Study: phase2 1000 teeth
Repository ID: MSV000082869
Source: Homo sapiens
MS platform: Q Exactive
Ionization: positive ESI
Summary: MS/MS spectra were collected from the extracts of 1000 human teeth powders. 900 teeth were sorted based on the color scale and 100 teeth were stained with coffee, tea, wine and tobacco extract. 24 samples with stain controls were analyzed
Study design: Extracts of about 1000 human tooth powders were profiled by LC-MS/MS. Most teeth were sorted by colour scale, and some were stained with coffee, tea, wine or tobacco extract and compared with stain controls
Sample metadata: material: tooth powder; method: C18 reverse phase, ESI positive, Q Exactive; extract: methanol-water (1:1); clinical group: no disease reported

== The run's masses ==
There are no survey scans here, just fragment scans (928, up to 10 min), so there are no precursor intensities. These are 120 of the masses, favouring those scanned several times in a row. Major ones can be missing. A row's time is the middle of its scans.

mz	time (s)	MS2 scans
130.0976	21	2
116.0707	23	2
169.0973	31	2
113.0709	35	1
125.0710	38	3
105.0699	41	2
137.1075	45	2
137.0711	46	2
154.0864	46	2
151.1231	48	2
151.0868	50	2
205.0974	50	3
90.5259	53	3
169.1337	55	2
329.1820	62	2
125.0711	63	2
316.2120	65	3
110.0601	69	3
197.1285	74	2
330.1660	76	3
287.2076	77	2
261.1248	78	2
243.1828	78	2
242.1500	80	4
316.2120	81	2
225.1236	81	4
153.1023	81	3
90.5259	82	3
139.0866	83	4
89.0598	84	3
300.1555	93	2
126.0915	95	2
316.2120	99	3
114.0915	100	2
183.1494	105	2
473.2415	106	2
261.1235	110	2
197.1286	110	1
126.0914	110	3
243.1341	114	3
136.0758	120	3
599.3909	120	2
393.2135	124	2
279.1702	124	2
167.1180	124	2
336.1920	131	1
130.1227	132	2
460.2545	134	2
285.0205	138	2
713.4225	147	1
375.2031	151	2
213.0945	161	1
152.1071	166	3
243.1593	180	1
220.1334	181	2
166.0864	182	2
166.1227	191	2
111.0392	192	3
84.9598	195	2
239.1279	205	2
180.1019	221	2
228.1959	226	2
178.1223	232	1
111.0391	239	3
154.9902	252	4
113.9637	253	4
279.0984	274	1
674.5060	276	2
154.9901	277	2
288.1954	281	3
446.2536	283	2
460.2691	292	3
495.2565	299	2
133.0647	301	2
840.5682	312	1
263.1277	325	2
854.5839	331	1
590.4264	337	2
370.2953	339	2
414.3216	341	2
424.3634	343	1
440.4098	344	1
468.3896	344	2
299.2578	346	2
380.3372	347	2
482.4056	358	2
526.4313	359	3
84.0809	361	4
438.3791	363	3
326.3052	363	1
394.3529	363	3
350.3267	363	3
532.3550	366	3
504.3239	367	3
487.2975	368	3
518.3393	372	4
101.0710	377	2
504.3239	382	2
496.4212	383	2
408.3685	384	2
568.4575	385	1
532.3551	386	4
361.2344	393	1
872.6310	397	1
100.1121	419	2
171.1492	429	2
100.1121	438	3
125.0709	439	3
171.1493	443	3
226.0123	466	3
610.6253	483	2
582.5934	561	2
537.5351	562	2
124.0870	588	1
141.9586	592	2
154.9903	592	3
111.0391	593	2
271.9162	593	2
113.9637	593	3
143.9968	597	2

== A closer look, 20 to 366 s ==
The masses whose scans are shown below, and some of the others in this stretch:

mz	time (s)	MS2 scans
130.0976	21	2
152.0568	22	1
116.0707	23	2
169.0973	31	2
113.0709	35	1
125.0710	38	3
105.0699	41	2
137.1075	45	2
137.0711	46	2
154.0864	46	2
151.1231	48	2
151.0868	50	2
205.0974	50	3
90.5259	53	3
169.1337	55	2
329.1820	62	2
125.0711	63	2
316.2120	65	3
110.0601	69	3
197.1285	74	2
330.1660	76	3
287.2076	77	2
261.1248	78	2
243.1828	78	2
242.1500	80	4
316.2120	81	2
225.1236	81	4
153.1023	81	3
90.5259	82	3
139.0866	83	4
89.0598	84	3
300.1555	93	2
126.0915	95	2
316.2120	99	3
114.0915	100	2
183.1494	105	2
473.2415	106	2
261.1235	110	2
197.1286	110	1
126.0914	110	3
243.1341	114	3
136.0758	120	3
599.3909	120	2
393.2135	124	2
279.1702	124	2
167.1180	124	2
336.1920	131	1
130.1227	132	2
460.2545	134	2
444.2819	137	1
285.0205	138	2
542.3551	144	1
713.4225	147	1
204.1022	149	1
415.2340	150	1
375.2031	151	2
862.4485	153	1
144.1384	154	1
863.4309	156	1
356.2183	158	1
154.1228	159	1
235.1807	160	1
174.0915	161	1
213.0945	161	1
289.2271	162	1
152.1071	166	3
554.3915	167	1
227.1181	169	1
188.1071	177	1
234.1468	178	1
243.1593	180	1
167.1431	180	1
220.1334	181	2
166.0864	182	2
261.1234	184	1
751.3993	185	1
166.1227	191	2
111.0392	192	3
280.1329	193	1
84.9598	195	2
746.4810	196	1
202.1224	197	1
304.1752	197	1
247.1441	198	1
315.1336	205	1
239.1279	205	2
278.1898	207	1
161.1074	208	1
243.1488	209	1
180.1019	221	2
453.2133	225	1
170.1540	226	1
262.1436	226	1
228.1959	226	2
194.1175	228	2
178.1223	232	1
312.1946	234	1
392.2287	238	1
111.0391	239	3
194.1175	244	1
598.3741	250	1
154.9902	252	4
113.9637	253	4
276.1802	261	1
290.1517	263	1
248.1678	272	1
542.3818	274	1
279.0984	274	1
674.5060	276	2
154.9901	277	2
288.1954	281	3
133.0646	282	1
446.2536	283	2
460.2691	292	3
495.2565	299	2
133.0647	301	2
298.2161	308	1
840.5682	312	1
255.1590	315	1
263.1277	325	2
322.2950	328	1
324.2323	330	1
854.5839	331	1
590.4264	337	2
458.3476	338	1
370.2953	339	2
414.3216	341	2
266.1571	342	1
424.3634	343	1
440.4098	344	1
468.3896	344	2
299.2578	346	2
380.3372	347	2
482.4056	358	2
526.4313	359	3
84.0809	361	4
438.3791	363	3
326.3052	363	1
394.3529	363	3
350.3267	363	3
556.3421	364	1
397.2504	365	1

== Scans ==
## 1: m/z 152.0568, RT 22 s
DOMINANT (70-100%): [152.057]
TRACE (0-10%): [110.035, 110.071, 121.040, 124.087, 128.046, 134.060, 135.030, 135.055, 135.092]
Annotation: Neutral losses: NH3 to 135.030. The ion is C5H6N5O+.

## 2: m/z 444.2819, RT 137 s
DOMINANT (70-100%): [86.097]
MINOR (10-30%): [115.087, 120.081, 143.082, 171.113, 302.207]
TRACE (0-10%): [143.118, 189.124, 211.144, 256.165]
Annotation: Assigned product ions: 171.113 C8H15N2O2+, 120.081 C8H10N+, 115.087 C5H11N2O+, 86.097 C5H12N+. C20H38N5O6+; most likely C20H37N5O6 as [M+H]+. No structure assigned. Class: Polypeptides.

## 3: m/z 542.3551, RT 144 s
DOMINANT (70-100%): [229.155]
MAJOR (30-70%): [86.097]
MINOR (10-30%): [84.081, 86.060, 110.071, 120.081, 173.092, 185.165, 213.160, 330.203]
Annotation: Fragment formulas: 229.155 C11H21N2O3+, 86.097 C5H12N+. C26H48N5O7+; most likely C26H47N5O7 as [M+H]+. No structure assigned. Class: Polypeptides.

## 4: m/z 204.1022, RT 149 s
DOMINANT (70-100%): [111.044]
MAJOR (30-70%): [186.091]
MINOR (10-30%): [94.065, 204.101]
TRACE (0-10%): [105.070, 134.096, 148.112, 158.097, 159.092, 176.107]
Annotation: C12H14NO2+; most likely C12H13NO2 as [M+H]+. No structure assigned.
Possible structures for C12H13NO2 [M+H]+ (probability):
- [5-(anilinomethyl)furan-2-yl]methanol, OCc1ccc(CNc2ccccc2)o1 0.13
- 3-[(phenylamino)methylidene]pentane-2,4-dione, CC(=O)C(=CNc1ccccc1)C(C)=O 0.10
- not listed 0.77

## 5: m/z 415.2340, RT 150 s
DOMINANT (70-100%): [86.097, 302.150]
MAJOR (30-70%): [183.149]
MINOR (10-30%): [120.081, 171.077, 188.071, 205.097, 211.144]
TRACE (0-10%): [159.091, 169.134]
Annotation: [M+H]+ of C22H30N4O4; a weak lead is CC(C)CC(N)C(=O)N1CCCC1C(=O)NC(Cc1c[nH]c2ccccc12)C(=O)O or something close to it. Class: Carboxylic acids and derivatives.
Possible structures for C22H30N4O4 [M+H]+ (probability):
- CC(C)CC(N)C(=O)N1CCCC1C(=O)NC(Cc1c[nH]c2ccccc12)C(=O)O 0.25
- CCC(C)C(N)C(=O)N1CCCC1C(=O)NC(Cc1c[nH]c2ccccc12)C(=O)O 0.18
- not listed 0.57

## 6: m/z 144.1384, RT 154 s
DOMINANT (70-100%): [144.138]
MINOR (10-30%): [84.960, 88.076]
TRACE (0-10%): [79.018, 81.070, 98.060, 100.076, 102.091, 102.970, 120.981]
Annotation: Neutral losses: C4H8 to 88.076. C8H18NO+; most likely C8H17NO as [M+H]+. No structure assigned.

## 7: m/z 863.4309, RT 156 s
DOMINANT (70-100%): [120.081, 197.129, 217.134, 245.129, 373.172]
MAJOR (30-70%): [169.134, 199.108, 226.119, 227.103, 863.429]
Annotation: Fragments: 245.129 C14H17N2O2+, 217.134 C13H17N2O+, 120.081 C8H10N+. C43H59N8O11+; most likely C43H58N8O11 as [M+H]+. No structure assigned. Class: Peptidomimetics.

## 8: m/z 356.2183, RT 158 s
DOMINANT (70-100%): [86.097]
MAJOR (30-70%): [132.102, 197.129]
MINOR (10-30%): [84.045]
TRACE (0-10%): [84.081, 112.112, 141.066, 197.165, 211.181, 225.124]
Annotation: Peaks explained: 132.102 C6H14NO2+, 86.097 C5H12N+. The ion is C17H30N3O5+.

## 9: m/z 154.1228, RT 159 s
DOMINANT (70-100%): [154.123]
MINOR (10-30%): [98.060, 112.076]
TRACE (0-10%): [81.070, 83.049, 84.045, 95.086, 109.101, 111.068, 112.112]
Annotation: The ion is C9H16NO+.

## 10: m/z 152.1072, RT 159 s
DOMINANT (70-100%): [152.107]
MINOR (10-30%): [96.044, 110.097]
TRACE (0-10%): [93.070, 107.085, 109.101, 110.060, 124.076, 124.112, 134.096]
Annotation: The ion is C9H14NO+.

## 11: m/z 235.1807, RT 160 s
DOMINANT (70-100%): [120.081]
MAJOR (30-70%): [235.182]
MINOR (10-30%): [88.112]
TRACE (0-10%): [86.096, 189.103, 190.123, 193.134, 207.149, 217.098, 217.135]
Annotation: Fragments: 207.149 C12H19N2O+, 193.134 C11H17N2O+, 190.123 C12H16NO+, 120.081 C8H10N+, 88.112 C5H14N+, 86.096 C5H12N+. C14H23N2O+; most likely C14H22N2O as [M+H]+. No structure assigned. Class: Carboxylic acids and derivatives.

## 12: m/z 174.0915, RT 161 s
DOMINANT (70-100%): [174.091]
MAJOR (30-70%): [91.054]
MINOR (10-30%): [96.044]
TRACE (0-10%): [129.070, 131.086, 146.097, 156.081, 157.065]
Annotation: Fragment formulas: 129.070 C10H9+, 96.044 C5H6NO+, 91.054 C7H7+. C11H12NO+; most likely C11H11NO as [M+H]+. No structure assigned.

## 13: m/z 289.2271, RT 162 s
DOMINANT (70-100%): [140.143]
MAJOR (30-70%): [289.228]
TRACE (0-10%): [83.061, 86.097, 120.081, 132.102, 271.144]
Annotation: [M+H]+ of C18H28N2O: Bupivacaine, CCCCN1CCCCC1C(=O)Nc1c(C)cccc1C. Class: Carboxylic acids and derivatives.
Possible structures for C18H28N2O [M+H]+ (probability):
- Bupivacaine, CCCCN1CCCCC1C(=O)Nc1c(C)cccc1C 0.97
- not listed 0.03

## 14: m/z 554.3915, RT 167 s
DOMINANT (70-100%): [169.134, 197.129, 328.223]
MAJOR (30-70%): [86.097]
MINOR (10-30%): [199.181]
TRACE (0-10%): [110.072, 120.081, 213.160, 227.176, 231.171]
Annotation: Assigned product ions: 328.223 C16H30N3O4+, 197.129 C10H17N2O2+, 169.134 C9H17N2O+, 86.097 C5H12N+. C28H52N5O6+; most likely C28H51N5O6 as [M+H]+. No structure assigned. Class: Polypeptides.

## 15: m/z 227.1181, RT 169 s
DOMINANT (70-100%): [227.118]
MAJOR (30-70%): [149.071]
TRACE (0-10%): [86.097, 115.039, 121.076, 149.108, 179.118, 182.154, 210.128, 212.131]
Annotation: Neutral losses: C6H6 to 149.071. Tentative composition C14H15N2O+.

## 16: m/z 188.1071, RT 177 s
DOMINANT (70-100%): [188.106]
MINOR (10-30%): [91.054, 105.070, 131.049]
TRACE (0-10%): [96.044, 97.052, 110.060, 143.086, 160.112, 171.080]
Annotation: Peaks explained: 131.049 C9H7O+, 105.070 C8H9+, 91.054 C7H7+. The ion is C12H14NO+.

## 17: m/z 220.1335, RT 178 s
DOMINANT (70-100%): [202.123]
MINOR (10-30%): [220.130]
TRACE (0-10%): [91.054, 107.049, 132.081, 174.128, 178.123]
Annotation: C13H18NO2+; most likely C13H17NO2 as [M+H]+. No structure assigned.
Possible structures for C13H17NO2 [M+H]+ (probability):
- N-[4-(2-methylpropyl)phenyl]-2-oxopropanamide, CC(=O)C(=O)Nc1ccc(CC(C)C)cc1 0.14
- not listed 0.86

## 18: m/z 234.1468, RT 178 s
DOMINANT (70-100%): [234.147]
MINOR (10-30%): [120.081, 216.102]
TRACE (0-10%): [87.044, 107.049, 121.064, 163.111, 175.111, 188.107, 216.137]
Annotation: Neutral losses: H2O to 216.137. Fragments with one fitting formula: 87.044 C4H7O2+.

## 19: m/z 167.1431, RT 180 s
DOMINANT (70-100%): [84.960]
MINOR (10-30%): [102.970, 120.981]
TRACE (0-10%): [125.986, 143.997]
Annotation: The ion is C11H19O+. A better scan would help confirm this. Much of the strong signal is not assigned to this ion.

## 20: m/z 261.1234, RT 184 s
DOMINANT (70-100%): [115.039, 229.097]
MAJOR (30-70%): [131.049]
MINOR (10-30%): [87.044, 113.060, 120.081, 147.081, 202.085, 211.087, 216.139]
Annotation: The ion is C14H17N2O3+.

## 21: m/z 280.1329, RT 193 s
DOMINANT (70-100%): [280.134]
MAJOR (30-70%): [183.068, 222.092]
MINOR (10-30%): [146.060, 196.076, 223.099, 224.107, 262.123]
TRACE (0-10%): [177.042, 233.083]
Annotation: The ion is C18H18NO2+.

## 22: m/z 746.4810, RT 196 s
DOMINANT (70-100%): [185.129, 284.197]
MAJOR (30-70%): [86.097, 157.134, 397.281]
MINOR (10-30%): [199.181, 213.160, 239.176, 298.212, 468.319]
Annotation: C38H64N7O8+; most likely C38H63N7O8 as [M+H]+. No structure assigned. Class: Polypeptides.

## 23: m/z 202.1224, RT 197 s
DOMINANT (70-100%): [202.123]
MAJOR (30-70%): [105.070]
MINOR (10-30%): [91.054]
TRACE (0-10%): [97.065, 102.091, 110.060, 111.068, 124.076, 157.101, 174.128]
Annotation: Fragments: 174.128 C12H16N+, 110.060 C6H8NO+, 105.070 C8H9+, 91.054 C7H7+. The ion is C13H16NO+.

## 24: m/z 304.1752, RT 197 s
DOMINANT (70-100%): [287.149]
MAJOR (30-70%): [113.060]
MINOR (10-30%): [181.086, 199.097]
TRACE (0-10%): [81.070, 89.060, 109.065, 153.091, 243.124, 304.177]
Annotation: Tentative composition C14H26NO6+.

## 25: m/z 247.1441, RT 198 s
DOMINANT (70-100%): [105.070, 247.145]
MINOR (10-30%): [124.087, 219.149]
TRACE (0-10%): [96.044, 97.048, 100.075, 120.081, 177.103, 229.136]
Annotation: The ion is C14H19N2O2+.

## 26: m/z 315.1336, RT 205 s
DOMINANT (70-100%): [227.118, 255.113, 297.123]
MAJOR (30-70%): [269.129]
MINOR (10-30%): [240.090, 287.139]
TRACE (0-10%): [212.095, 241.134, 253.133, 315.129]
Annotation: C17H19N2O4+; most likely C17H18N2O4 as [M+H]+. No structure assigned.

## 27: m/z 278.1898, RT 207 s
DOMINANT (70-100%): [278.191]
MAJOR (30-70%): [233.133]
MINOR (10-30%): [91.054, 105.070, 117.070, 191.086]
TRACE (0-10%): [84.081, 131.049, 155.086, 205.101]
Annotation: Assigned ions: 233.133 C18H17+, 91.054 C7H7+. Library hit: Amitriptyline; C20H23N; [M+H]+; CN(C)CCC=C1c2ccccc2CCc2ccccc21. Compound class: Benzenoids > Dibenzocycloheptenes.

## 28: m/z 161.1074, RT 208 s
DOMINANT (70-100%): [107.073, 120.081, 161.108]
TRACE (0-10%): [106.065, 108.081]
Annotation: Fragment formulas: 120.081 C8H10N+, 106.065 C7H8N+. The ion is C10H13N2+. Class: Organonitrogen compounds.

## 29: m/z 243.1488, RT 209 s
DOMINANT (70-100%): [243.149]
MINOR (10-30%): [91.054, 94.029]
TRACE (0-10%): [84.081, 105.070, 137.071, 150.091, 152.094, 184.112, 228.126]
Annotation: C15H19N2O+; most likely C15H18N2O as [M+H]+. No structure assigned.
Possible structures for C15H18N2O [M+H]+ (probability):
- CC(C)C=C1N=C(CCc2ccccc2)NC1=O (in silico) 0.13
- not listed 0.87

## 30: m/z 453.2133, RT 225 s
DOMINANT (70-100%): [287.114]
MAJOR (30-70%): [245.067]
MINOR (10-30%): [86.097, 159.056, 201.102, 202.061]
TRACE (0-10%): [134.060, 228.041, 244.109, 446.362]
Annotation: Peaks explained: 287.114 C14H15N4O3+, 245.067 C11H9N4O3+, 201.102 C12H13N2O+, 159.056 C9H7N2O+. C24H29N4O5+; most likely C24H28N4O5 as [M+H]+. No structure assigned.

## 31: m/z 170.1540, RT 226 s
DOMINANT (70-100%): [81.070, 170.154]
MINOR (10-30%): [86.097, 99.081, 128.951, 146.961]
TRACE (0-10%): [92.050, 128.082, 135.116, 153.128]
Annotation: Peaks explained: 99.081 C6H11O+, 86.097 C5H12N+, 81.070 C6H9+. The ion is C10H20NO+.

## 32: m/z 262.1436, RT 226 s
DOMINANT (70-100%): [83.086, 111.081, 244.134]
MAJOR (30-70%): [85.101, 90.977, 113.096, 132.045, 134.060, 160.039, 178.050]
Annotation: Assigned ions: 244.134 C15H18NO2+, 83.086 C6H11+. C15H20NO3+; most likely C15H19NO3 as [M+H]+. No structure assigned.

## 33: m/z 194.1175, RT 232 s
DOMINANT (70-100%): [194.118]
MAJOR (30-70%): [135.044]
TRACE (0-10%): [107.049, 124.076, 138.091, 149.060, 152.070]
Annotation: The ion is C11H16NO2+.

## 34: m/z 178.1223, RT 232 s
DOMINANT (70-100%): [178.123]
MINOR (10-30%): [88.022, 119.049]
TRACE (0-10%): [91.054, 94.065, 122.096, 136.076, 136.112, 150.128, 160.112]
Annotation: Assigned product ions: 150.128 C10H16N+, 136.112 C9H14N+, 136.076 C8H10NO+, 122.096 C8H12N+, 119.049 C8H7O+, 91.054 C7H7+. The ion is C11H16NO+.
Possible structures for C11H16NO [M]+ (probability):
- trimethyl(phenacyl)azanium, C[N+](C)(C)CC(=O)c1ccccc1 0.15
- (2-formylphenyl)methyl-trimethylazanium, C[N+](C)(C)Cc1ccccc1C=O 0.05
- not listed 0.80

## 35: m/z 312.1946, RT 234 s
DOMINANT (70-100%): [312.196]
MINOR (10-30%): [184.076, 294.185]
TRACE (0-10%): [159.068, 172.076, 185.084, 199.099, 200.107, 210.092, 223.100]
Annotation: Fragment formulas: 294.185 C20H24NO+, 210.092 C14H12NO+, 200.107 C13H14NO+, 184.076 C12H10NO+, 172.076 C11H10NO+. Formula only (level 4): C20H25NO2, [M+H]+.

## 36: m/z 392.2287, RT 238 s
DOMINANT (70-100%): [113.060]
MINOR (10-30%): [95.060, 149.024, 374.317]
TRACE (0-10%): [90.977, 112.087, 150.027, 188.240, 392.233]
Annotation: Fragments with one fitting formula: 95.060 C5H7N2+. Ranked ion formulas (unconfirmed): C19H30N5O4+ 0.11.

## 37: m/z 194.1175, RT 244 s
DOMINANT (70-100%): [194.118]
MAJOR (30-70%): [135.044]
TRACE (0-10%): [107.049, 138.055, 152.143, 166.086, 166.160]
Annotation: Peaks explained: 135.044 C8H7O2+, 107.049 C7H7O+. The ion is C11H16NO2+.

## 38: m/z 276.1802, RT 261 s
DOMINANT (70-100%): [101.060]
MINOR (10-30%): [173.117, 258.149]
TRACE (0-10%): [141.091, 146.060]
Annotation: Tentative composition C13H26NO5+.

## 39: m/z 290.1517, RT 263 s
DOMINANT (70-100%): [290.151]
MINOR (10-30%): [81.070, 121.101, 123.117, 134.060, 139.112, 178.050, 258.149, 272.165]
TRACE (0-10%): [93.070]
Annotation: Tentative composition C18H21NNaO+. This ion alone may not settle the call.

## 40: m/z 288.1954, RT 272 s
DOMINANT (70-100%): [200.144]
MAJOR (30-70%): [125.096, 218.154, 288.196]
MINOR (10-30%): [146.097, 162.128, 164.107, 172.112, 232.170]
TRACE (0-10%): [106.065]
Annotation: The ion is C18H26NO2+.

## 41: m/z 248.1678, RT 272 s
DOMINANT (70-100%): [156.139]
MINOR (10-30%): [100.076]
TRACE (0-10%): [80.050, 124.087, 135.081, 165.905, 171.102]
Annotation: Ranked ion formulas (unconfirmed): C12H26NO2S+ 0.75. If right, neutral C12H25NO2S, [M+H]+.

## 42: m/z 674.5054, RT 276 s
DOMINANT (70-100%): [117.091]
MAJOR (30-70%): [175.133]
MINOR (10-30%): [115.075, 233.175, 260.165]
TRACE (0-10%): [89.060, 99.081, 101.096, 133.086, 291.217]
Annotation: Peaks explained: 175.133 C9H19O3+, 117.091 C6H13O2+. The ion is C33H72NO12+. Class: Organooxygen compounds.

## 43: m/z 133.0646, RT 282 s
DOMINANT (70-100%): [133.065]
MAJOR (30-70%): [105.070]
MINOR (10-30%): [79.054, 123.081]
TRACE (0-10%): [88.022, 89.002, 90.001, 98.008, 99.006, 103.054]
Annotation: The ion is C9H9O+. Class: Benzene and substituted derivatives.

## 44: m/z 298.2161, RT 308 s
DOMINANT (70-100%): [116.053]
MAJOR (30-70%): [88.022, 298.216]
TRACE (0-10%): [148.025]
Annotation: Tentative composition C20H28NO+. The call may need more than this one scan. Much of the strong signal is not assigned to this ion.

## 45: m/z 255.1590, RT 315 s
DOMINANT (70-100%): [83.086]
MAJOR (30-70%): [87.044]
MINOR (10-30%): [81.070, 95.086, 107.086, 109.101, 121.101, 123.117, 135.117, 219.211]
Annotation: Neutral losses: C5H8O4 to 123.117, C6H10O4 to 109.101. C14H23O4+; most likely C14H22O4 as [M+H]+. No structure assigned.
Possible structures for C14H22O4 [M+H]+ (probability):
- 6-(2-methylprop-2-enoyloxy)hexyl 2-methylprop-2-enoate, C=C(C)C(=O)OCCCCCCOC(=O)C(=C)C 0.47
- 6-but-2-enoyloxyhexyl but-2-enoate, CC=CC(=O)OCCCCCCOC(=O)C=CC 0.13
- C=C(C)C(=O)OCCC(C)CCOC(=O)C(=C)C 0.04
- not listed 0.36

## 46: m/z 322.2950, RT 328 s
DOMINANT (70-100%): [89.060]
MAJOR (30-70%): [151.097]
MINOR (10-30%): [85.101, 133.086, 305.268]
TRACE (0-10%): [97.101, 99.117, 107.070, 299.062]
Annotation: Neutral losses: NH3 to 305.268. Peaks explained: 305.268 C17H37O4+, 151.097 C6H15O4+, 107.070 C4H11O3+, 85.101 C6H13+. [M+NH4]+ of C17H36O4; a weak lead is 2-[2-(2-undecoxyethoxy)ethoxy]ethanol, CCCCCCCCCCCOCCOCCOCCO or something close to it. Class: Organooxygen compounds.

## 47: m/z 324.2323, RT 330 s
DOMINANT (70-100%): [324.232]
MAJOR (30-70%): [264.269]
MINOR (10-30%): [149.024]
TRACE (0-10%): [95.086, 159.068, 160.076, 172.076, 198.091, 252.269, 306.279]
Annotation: Fragments with one fitting formula: 95.086 C7H11+.

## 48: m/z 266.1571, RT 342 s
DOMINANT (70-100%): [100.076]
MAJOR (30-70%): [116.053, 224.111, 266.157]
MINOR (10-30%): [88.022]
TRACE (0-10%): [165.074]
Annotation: Neutral losses: C3H6 to 224.111. C15H24NOS+; most likely C15H23NOS as [M+H]+. No structure assigned.

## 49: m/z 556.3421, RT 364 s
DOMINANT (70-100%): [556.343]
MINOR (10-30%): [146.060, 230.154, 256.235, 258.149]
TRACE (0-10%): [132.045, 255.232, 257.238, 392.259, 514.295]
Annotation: Neutral losses: C3H6 to 514.295. Ranked ion formulas (unconfirmed): C36H46NO4+ 0.14.

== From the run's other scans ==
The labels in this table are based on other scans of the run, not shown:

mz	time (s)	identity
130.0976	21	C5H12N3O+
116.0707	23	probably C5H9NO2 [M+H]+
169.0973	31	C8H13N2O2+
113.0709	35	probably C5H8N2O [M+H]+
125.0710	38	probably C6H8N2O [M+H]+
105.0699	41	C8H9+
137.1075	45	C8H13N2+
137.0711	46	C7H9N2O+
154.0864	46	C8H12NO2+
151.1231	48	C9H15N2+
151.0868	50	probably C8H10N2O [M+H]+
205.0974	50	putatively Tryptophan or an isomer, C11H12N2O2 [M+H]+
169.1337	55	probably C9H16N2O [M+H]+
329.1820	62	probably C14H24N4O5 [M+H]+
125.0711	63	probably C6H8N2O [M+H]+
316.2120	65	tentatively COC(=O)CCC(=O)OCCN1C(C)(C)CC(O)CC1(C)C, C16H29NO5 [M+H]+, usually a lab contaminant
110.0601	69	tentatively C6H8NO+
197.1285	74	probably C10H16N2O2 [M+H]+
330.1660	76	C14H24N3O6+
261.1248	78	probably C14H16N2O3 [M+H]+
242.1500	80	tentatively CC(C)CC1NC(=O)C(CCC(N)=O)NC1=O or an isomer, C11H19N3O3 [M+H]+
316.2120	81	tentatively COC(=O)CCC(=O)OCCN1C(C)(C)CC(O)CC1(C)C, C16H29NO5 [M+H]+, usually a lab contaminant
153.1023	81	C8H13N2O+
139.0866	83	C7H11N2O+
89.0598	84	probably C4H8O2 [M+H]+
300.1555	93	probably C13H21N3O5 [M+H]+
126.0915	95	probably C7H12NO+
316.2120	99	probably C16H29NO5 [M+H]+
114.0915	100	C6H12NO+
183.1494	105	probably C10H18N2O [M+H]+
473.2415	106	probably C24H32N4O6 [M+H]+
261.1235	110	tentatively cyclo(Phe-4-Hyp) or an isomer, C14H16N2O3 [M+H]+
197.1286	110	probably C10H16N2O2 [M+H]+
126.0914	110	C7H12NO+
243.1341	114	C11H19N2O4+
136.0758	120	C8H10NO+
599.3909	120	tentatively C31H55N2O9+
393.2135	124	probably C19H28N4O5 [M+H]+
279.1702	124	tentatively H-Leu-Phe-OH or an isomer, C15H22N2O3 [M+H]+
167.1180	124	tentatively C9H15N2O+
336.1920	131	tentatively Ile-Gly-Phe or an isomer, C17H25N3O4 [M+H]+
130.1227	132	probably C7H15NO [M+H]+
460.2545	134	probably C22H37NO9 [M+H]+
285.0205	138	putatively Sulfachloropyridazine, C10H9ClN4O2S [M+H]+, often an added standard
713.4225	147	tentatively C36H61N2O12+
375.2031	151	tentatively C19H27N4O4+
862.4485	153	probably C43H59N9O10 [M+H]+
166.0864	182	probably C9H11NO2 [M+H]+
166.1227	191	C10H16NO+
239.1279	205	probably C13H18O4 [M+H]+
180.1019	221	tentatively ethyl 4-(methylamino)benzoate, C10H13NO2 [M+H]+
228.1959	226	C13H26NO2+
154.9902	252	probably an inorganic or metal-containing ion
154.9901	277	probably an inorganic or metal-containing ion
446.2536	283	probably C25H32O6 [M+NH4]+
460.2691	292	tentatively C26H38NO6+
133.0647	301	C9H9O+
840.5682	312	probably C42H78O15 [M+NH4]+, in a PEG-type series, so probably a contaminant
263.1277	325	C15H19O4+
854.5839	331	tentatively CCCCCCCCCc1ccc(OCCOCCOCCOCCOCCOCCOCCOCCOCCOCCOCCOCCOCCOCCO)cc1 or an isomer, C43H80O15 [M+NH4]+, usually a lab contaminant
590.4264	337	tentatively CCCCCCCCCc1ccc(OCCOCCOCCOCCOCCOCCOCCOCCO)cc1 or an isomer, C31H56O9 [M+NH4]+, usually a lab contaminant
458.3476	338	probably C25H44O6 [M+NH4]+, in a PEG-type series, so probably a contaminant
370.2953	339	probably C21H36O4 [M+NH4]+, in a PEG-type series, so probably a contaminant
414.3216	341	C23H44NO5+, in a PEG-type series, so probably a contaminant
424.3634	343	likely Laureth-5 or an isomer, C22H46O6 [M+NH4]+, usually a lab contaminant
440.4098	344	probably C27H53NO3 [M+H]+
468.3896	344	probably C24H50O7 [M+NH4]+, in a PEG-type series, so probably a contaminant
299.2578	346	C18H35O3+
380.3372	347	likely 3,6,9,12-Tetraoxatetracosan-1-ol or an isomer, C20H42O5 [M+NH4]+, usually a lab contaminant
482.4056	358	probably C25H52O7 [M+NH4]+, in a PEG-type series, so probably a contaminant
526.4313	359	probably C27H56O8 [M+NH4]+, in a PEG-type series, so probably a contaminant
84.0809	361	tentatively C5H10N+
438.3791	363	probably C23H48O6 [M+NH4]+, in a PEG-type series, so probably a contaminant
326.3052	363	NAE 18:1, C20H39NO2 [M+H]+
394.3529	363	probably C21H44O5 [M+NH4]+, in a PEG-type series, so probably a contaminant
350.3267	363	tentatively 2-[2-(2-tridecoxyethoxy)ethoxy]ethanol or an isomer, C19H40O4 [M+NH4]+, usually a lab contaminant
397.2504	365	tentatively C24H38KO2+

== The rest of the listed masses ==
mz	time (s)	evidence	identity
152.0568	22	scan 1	probably C5H6N5O+
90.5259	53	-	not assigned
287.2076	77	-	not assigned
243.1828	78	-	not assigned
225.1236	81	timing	probably [M+H-NH3]+ of the molecule that gives 242.1500 (tentatively CC(C)CC1NC(=O)C(CCC(N)=O)NC1=O or an isomer)
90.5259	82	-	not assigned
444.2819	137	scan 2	probably C20H37N5O6 [M+H]+
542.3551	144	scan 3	probably C26H47N5O7 [M+H]+
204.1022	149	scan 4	probably C12H13NO2 [M+H]+
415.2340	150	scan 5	tentatively CC(C)CC(N)C(=O)N1CCCC1C(=O)NC(Cc1c[nH]c2ccccc12)C(=O)O or an isomer, C22H30N4O4 [M+H]+
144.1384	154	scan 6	probably C8H17NO [M+H]+
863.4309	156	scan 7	probably C43H58N8O11 [M+H]+
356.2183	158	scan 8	C17H30N3O5+
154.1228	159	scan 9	C9H16NO+
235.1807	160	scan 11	probably C14H22N2O [M+H]+
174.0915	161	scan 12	probably C11H11NO [M+H]+
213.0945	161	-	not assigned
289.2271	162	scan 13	Bupivacaine, C18H28N2O [M+H]+
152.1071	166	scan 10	C9H14NO+
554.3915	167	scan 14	probably C28H51N5O6 [M+H]+
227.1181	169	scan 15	tentatively C14H15N2O+
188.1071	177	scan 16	C12H14NO+
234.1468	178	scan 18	not assigned
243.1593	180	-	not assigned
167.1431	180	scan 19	probably C11H19O+ (the spectrum may be mixed)
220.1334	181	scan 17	probably C13H17NO2 [M+H]+
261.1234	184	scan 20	C14H17N2O3+
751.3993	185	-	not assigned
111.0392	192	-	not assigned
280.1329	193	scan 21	C18H18NO2+
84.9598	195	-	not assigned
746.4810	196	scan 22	probably C38H63N7O8 [M+H]+
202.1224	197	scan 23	C13H16NO+
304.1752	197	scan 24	tentatively C14H26NO6+
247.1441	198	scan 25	C14H19N2O2+
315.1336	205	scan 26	probably C17H18N2O4 [M+H]+
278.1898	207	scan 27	putatively Amitriptyline, C20H23N [M+H]+
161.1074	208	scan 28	C10H13N2+
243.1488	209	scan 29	probably C15H18N2O [M+H]+
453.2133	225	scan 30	probably C24H28N4O5 [M+H]+
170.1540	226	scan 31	C10H20NO+
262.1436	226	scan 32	probably C15H19NO3 [M+H]+
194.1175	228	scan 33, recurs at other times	C11H16NO2+ (perhaps background, or a peak's tail)
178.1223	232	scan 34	C11H16NO+
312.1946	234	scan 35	probably C20H25NO2 [M+H]+
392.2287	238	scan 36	not assigned
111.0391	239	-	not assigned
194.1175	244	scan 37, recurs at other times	C11H16NO2+ (perhaps background, or a peak's tail)
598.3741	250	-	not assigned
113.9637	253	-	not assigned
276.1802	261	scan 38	tentatively C13H26NO5+
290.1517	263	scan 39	tentatively C18H21NNaO+
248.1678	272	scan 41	not assigned
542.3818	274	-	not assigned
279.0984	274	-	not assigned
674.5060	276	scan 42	C33H72NO12+
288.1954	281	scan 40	C18H26NO2+
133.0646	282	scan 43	C9H9O+
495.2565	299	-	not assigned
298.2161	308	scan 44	tentatively C20H28NO+ (the spectrum may be mixed)
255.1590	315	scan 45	probably C14H22O4 [M+H]+
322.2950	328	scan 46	tentatively 2-[2-(2-undecoxyethoxy)ethoxy]ethanol or an isomer, C17H36O4 [M+NH4]+, usually a lab contaminant
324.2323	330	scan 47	not assigned
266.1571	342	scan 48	probably C15H23NOS [M+H]+
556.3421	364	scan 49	not assigned

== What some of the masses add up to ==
- At 80 s, 2 masses probably come from one molecule, tentatively CC(C)CC1NC(=O)C(CCC(N)=O)NC1=O or an isomer (C11H19N3O3): 242.1500 [M+H]+ and 225.1236 [M+H-NH3]+.